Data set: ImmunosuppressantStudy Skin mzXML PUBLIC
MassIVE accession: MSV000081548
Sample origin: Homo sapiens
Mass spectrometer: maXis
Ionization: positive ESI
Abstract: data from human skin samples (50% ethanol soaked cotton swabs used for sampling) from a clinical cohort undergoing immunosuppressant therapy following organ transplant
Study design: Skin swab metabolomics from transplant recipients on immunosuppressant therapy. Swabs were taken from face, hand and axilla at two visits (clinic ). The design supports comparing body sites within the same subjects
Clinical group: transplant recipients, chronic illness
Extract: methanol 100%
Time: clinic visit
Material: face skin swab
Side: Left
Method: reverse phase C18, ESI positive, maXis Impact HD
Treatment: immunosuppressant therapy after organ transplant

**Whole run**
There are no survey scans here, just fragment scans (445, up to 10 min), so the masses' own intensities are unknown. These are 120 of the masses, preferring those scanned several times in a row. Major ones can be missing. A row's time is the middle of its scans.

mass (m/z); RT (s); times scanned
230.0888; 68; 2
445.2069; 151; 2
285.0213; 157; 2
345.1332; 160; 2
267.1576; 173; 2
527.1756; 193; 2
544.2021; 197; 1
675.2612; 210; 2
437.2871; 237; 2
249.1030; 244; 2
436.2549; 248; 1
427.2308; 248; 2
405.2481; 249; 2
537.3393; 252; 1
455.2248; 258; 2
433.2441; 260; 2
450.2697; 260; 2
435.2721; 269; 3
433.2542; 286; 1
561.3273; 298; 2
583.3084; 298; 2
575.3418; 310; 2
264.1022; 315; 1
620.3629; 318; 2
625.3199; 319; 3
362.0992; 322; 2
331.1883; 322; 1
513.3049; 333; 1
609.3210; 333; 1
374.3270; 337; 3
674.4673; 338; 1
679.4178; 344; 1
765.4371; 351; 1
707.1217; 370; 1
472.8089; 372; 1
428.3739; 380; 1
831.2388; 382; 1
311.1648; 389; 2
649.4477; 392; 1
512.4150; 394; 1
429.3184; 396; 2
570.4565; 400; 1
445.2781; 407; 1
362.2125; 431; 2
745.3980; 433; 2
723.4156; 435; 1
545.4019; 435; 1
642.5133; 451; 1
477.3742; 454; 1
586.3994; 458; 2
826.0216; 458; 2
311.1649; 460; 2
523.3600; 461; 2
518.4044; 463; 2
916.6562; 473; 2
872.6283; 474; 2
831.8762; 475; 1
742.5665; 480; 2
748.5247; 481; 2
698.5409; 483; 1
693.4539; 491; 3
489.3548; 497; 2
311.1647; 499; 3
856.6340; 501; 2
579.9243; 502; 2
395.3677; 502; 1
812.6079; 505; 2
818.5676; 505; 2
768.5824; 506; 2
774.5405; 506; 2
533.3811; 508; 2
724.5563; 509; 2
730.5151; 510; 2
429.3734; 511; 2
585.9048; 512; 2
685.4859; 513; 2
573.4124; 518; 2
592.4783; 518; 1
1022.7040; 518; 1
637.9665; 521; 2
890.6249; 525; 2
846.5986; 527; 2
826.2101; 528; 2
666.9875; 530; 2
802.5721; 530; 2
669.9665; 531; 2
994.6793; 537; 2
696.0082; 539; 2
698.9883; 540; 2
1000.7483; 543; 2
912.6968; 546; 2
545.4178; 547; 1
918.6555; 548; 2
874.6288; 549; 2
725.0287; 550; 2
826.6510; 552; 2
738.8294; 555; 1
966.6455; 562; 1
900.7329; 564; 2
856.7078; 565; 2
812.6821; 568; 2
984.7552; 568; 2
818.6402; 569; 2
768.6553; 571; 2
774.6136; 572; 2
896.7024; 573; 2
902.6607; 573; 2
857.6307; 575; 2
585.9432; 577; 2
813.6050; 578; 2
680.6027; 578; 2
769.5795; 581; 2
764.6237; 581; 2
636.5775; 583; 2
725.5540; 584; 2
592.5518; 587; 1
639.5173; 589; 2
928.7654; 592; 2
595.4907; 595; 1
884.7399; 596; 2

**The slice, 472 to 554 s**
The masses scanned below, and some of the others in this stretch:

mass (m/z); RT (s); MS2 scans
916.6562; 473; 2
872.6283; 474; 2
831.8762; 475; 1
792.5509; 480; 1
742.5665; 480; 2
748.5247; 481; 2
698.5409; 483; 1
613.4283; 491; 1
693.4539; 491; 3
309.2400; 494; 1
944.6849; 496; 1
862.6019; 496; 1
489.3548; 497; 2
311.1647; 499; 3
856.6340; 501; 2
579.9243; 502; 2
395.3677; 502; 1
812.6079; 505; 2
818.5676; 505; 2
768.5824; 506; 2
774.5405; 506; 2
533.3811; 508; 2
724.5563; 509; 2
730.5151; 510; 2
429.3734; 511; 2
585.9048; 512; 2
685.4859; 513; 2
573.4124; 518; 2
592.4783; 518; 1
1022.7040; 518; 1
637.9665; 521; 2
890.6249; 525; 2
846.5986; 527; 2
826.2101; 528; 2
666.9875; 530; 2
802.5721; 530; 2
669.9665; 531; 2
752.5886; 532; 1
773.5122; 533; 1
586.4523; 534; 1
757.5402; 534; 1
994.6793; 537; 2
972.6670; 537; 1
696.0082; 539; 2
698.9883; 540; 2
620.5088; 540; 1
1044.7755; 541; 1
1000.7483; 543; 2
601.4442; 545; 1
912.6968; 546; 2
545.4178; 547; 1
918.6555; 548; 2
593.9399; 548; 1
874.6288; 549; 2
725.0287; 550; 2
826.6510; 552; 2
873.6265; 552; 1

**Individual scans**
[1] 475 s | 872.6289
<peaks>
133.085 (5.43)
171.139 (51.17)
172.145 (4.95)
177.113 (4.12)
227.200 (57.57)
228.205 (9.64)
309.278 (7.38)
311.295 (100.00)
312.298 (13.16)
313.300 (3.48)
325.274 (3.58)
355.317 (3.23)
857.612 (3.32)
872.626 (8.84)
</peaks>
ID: Tentatively CCCCCCCCCCCC(=O)OCCOCCOCCOCCOCCOCCOCCOCCOCCOCCOCCOCCOC(=O)CCCCCCC or a related isomer (C44H86O15, [M+NH4]+). (p = 0.53).
Peak assignments:
133.085 C6H13O3+
171.139 C10H19O2+
177.113 C8H17O4+
227.200 C14H27O2+
309.278 C20H37O2+
311.295 C20H39O2+
872.626 precursor

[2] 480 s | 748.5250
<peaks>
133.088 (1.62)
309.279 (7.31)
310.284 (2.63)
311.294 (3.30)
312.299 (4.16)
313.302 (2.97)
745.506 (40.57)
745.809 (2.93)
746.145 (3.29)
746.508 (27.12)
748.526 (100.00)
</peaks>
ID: Best ion formula, uncertain: C38H76NaO12+. What was isolated is the M+1 isotope of that ion.

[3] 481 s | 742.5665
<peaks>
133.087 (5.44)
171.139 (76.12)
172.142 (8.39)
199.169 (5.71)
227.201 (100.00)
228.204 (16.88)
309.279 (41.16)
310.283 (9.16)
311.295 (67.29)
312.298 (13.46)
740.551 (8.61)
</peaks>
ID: Best ion formula, uncertain: C38H80NO12+. (p = 0.68).
Ranked candidates for C38H76O12 [M+NH4]+:
CCCCCCCCCCCCCCCCCC(=O)OCCOCCOCCOCCOCCOCCOCCOCCOCCOCCO, p=50%
something else, p=50%
Peak assignments:
133.087 C6H13O3+
171.139 C10H19O2+
199.169 C12H23O2+
227.201 C14H27O2+
309.279 C20H37O2+
311.295 C20H39O2+

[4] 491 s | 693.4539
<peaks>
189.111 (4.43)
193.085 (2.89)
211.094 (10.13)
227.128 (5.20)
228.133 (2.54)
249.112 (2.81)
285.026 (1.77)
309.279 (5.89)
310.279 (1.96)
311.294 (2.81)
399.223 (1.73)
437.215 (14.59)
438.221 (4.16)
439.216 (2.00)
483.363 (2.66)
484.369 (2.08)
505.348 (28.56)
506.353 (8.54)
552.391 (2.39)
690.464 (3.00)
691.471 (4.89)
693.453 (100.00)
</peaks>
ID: Best ion formula, uncertain: C37H66NaO10+.
Peak assignments:
193.085 C9H14NaO3+
211.094 C9H16NaO4+
227.128 C12H19O4+
249.112 C14H17O4+
309.279 C20H37O2+
311.294 C20H39O2+
399.223 C17H35O10+
437.215 C21H34NaO8+
505.348 C28H50NaO6+
693.453 precursor

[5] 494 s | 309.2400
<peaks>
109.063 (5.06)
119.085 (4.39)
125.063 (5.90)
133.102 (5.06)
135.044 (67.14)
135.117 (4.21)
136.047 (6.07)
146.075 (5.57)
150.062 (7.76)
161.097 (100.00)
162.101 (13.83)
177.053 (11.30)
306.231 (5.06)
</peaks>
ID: Tentative formulas, best first: C17H34NaO3+ 0.09.

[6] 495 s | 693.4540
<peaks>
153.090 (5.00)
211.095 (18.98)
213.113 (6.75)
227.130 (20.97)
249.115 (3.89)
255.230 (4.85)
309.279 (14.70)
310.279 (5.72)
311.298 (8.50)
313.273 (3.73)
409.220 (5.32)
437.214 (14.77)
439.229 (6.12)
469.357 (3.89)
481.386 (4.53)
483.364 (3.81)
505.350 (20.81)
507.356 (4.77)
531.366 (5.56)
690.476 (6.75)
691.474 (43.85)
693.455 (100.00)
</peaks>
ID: Best ion formula, uncertain: C37H66NaO10+. (p = 0.89). Class: Glycerolipids. A better scan would help confirm this.
Peak assignments:
153.090 C7H14NaO2+
213.113 C11H17O4+
255.230 C16H31O2+
309.279 C20H37O2+
313.273 C19H37O3+
437.214 C21H34NaO8+
439.229 C21H36NaO8+
483.364 C26H52NaO6+
531.366 C30H52NaO6+
693.455 precursor

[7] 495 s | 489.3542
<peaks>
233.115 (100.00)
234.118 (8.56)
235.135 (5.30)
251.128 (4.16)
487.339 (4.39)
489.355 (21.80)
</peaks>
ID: Ion C28H50NaO5+, likely [M+Na]+ of C28H50O5; structure open. (p = 0.85).
Peak assignments:
233.115 C12H18NaO3+
251.128 C14H19O4+
489.355 precursor

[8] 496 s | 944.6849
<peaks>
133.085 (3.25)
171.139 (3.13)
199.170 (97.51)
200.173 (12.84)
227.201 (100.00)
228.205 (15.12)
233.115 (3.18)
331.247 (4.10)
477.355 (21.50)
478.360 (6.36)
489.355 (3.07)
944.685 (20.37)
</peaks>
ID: Ion C48H98NO16+, likely [M+NH4]+ of C48H94O16; structure open. (p = 0.89).
Ranked candidates for C48H94O16 [M+NH4]+:
CCCCCCCCCCCC(=O)OCCOCCOCCOCCOCCOCCOCCOCCOCCOCCOCCOCCOCCOC(=O)CCCCCCCCC (in silico), p=22%
something else, p=78%
Peak assignments:
199.170 C12H23O2+
227.201 C14H27O2+
331.247 C18H35O5+
944.685 precursor

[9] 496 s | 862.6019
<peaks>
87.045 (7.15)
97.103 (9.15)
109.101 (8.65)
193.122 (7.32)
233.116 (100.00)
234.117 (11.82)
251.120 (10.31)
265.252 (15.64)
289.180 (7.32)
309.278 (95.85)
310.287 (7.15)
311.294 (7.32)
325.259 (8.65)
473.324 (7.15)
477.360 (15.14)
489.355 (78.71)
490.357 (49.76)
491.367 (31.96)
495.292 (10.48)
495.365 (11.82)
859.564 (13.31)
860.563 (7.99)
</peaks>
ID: Low-mass fragments fit 109.101 C8H13+.

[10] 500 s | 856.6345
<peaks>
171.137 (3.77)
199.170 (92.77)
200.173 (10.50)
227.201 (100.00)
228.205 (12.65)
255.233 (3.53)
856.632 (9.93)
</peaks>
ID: [M+NH4]+ of C44H86O14; probably CCCCCCCCCCCC(=O)OCCOCCOCCOCCOCCOCCOCCOCCOCCOCCOCCOC(=O)CCCCCCCCC or a near isomer. (p = 0.77).
Peak assignments:
199.170 C12H23O2+
227.201 C14H27O2+
856.632 precursor

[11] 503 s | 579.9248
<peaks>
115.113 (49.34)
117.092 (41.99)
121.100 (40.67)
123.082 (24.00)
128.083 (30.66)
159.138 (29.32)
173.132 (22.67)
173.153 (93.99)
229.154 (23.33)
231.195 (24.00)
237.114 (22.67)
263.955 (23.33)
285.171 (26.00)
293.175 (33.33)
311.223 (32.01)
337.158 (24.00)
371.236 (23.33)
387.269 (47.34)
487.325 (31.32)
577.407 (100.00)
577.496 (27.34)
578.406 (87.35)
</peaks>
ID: Low-mass fragments fit 173.132 C13H17+, 159.138 C9H19O2+, 117.092 C6H13O2+, 115.113 C7H15O+.

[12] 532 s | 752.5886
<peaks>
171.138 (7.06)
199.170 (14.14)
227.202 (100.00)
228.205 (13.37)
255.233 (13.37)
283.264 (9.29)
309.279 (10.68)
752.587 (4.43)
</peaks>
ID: Tentatively CCCCCCCCCCCC(=O)OCCOCCOCCOCCOCCOCCOCCOCCOC(=O)CCCCCCCCCCC or a related isomer (C40H78O11, [M+NH4]+). (p = 0.51). Class: Glycerolipids.
Peak assignments:
171.138 C10H19O2+
199.170 C12H23O2+
227.202 C14H27O2+
255.233 C16H31O2+
283.264 C18H35O2+
309.279 C20H37O2+
752.587 precursor

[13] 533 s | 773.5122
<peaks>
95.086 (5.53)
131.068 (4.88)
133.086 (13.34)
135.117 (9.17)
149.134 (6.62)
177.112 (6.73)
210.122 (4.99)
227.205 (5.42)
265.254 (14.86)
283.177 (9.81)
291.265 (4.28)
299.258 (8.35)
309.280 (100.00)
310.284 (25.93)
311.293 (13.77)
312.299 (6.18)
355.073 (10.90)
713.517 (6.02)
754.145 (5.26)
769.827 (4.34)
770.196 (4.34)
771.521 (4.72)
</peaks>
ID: Appears at about the same time as scan 12, and together they fit one molecule, C40H78O11, as [M+NH4]+ there and [M+K]+ here. So this ion is probably C40H78KO11+.
Peak assignments:
95.086 C7H11+
135.117 C10H15+
265.254 C18H33O+
283.177 C12H27O7+
299.258 C18H35O3+
309.280 C20H37O2+
311.293 C20H39O2+

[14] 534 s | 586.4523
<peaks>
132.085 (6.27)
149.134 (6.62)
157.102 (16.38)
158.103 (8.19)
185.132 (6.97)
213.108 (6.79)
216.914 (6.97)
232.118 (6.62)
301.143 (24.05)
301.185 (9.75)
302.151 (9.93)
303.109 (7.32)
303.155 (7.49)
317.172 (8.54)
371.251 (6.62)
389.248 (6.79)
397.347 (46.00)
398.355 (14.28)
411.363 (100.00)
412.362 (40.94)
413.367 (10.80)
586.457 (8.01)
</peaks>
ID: Low-mass fragments fit 157.102 C12H13+.

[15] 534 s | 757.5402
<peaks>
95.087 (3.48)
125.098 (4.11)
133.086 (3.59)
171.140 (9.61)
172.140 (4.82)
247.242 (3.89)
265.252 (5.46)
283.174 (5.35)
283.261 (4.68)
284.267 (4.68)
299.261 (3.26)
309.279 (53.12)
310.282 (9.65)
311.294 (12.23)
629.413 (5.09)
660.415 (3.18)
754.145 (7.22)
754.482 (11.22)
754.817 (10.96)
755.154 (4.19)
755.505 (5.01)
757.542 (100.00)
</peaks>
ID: Appears at about the same time as scan 12, and the two masses fit one molecule, C40H78O11, as [M+NH4]+ there and [M+Na]+ here. That would make the ion C40H78NaO11+.
Peak assignments:
247.242 C18H31+
283.174 C12H27O7+
309.279 C20H37O2+
311.294 C20H39O2+
757.542 precursor

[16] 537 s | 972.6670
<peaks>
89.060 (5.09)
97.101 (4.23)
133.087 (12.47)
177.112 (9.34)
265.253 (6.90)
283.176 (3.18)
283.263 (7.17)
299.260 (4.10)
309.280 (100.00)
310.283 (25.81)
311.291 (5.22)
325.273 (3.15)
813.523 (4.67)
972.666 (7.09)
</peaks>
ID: Low-mass fragments fit 133.087 C6H13O3+, 89.060 C4H9O2+.

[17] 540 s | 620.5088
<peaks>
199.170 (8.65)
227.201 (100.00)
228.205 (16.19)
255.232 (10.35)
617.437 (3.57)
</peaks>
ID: Tentatively CCCCCCCCCCCC(=O)OCCOCCOCCOCCOCCOC(=O)CCCCCCCCCCC or a related isomer (C34H66O8, [M+NH4]+). (p = 0.57).
Peak assignments:
199.170 C12H23O2+
227.201 C14H27O2+
255.232 C16H31O2+

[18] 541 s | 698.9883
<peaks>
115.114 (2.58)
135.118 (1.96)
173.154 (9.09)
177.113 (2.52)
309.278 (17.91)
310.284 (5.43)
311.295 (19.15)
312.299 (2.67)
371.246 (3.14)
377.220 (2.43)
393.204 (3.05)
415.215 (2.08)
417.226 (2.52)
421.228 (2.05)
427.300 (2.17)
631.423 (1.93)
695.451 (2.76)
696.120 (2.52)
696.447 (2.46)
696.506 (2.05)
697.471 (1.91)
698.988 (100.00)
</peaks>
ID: Low-mass fragments fit 173.154 C10H21O2+, 135.118 C10H15+.

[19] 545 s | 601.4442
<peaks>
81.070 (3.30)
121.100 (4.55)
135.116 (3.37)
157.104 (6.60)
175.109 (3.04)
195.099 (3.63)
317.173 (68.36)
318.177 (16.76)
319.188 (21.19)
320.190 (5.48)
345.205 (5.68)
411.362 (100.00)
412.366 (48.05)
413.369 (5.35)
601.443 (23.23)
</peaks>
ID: Best ion formula, uncertain: C37H61O6+. A better scan would help confirm this. (p = 0.56).
Peak assignments:
317.173 C19H25O4+
345.205 C21H29O4+
411.362 C29H47O+
601.443 precursor

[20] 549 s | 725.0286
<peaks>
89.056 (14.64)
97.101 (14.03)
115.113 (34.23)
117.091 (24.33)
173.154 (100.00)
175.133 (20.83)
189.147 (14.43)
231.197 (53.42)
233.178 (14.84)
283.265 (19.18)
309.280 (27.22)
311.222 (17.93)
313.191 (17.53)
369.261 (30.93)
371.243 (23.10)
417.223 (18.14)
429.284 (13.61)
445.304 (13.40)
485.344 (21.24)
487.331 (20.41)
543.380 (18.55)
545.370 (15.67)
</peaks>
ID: Low-mass fragments fit 115.113 C7H15O+, 97.101 C7H13+.

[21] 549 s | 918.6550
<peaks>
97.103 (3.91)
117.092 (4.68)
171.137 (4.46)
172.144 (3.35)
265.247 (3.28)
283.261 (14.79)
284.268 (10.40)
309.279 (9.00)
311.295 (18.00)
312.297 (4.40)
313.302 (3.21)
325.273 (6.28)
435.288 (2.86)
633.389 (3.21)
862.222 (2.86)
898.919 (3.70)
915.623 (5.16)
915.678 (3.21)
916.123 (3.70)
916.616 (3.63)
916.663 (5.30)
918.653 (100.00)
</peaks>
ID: Low-mass fragments fit 172.144 C8H18N3O+.

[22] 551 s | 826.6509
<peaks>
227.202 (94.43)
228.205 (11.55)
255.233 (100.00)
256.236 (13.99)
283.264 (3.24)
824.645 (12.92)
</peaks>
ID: Ion C44H90NO12+, likely [M+NH4]+ of C44H86O12; structure open. What was isolated is the M+2 isotope of that ion. (p = 0.78)

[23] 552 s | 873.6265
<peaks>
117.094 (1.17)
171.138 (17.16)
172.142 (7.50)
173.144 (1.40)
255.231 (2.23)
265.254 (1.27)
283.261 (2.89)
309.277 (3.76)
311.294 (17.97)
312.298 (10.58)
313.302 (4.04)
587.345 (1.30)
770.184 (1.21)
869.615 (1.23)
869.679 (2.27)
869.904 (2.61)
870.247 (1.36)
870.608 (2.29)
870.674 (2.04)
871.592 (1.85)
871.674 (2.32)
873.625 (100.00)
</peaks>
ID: Ion C46H90NaO13+, likely [M+Na]+ of C46H90O13; structure open. (p = 0.86). Class: Glycerolipids. Another ion of the same compound would help confirm this.
Peak assignments:
171.138 C10H19O2+
255.231 C16H31O2+
265.254 C18H33O+
309.277 C18H38NaO2+
311.294 C20H39O2+
873.625 precursor

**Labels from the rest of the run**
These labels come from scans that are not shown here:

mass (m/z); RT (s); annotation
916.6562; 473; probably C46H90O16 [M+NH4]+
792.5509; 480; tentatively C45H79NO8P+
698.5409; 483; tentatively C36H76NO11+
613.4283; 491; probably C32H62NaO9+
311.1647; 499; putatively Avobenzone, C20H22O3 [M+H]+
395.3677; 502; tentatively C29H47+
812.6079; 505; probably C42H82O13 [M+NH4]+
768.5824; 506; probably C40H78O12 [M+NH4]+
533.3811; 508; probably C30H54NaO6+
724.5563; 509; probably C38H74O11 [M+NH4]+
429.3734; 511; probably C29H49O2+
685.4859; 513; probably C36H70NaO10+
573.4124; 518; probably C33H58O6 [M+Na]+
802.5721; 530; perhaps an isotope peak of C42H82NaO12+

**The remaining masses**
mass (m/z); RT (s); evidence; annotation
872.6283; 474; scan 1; tentatively CCCCCCCCCCCC(=O)OCCOCCOCCOCCOCCOCCOCCOCCOCCOCCOCCOCCOC(=O)CCCCCCC or an isomer, C44H86O15 [M+NH4]+, usually a lab contaminant
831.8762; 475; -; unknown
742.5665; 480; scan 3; tentatively C38H80NO12+
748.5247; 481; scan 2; perhaps an isotope peak of C38H76NaO12+
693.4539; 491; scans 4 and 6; tentatively C37H66NaO10+
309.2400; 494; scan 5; unknown
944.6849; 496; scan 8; probably C48H94O16 [M+NH4]+
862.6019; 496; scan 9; unknown
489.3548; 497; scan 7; probably C28H50O5 [M+Na]+
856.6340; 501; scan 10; likely CCCCCCCCCCCC(=O)OCCOCCOCCOCCOCCOCCOCCOCCOCCOCCOCCOC(=O)CCCCCCCCC or an isomer, C44H86O14 [M+NH4]+, usually a lab contaminant
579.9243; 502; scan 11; unknown
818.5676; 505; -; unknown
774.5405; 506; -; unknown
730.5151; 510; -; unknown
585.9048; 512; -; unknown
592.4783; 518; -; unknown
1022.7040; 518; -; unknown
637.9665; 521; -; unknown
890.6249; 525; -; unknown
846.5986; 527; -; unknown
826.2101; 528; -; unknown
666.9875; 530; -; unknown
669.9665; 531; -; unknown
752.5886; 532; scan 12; tentatively CCCCCCCCCCCC(=O)OCCOCCOCCOCCOCCOCCOCCOCCOC(=O)CCCCCCCCCCC or an isomer, C40H78O11 [M+NH4]+, usually a lab contaminant
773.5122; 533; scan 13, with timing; probably [M+K]+ of the molecule that gives 752.5886 (C40H78O11), usually a lab contaminant
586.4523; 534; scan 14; unknown
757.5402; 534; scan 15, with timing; probably [M+Na]+ of the molecule that gives 752.5886 (C40H78O11), usually a lab contaminant
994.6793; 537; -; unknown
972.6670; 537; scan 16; unknown
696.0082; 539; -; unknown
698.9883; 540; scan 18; unknown
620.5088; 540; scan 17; tentatively CCCCCCCCCCCC(=O)OCCOCCOCCOCCOCCOC(=O)CCCCCCCCCCC or an isomer, C34H66O8 [M+NH4]+, usually a lab contaminant
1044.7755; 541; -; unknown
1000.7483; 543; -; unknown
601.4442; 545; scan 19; tentatively C37H61O6+
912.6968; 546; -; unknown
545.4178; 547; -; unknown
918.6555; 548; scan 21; unknown
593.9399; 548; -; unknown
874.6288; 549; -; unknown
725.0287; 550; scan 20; unknown
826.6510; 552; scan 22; perhaps an isotope peak of C44H90NO12+
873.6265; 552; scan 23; probably C46H90O13 [M+Na]+

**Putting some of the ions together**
- At 532 s, 3 masses probably come from one molecule, tentatively CCCCCCCCCCCC(=O)OCCOCCOCCOCCOCCOCCOCCOCCOC(=O)CCCCCCCCCCC or an isomer (C40H78O11), usually a lab contaminant: 752.5886 [M+NH4]+, 757.5402 [M+Na]+ and 773.5122 [M+K]+.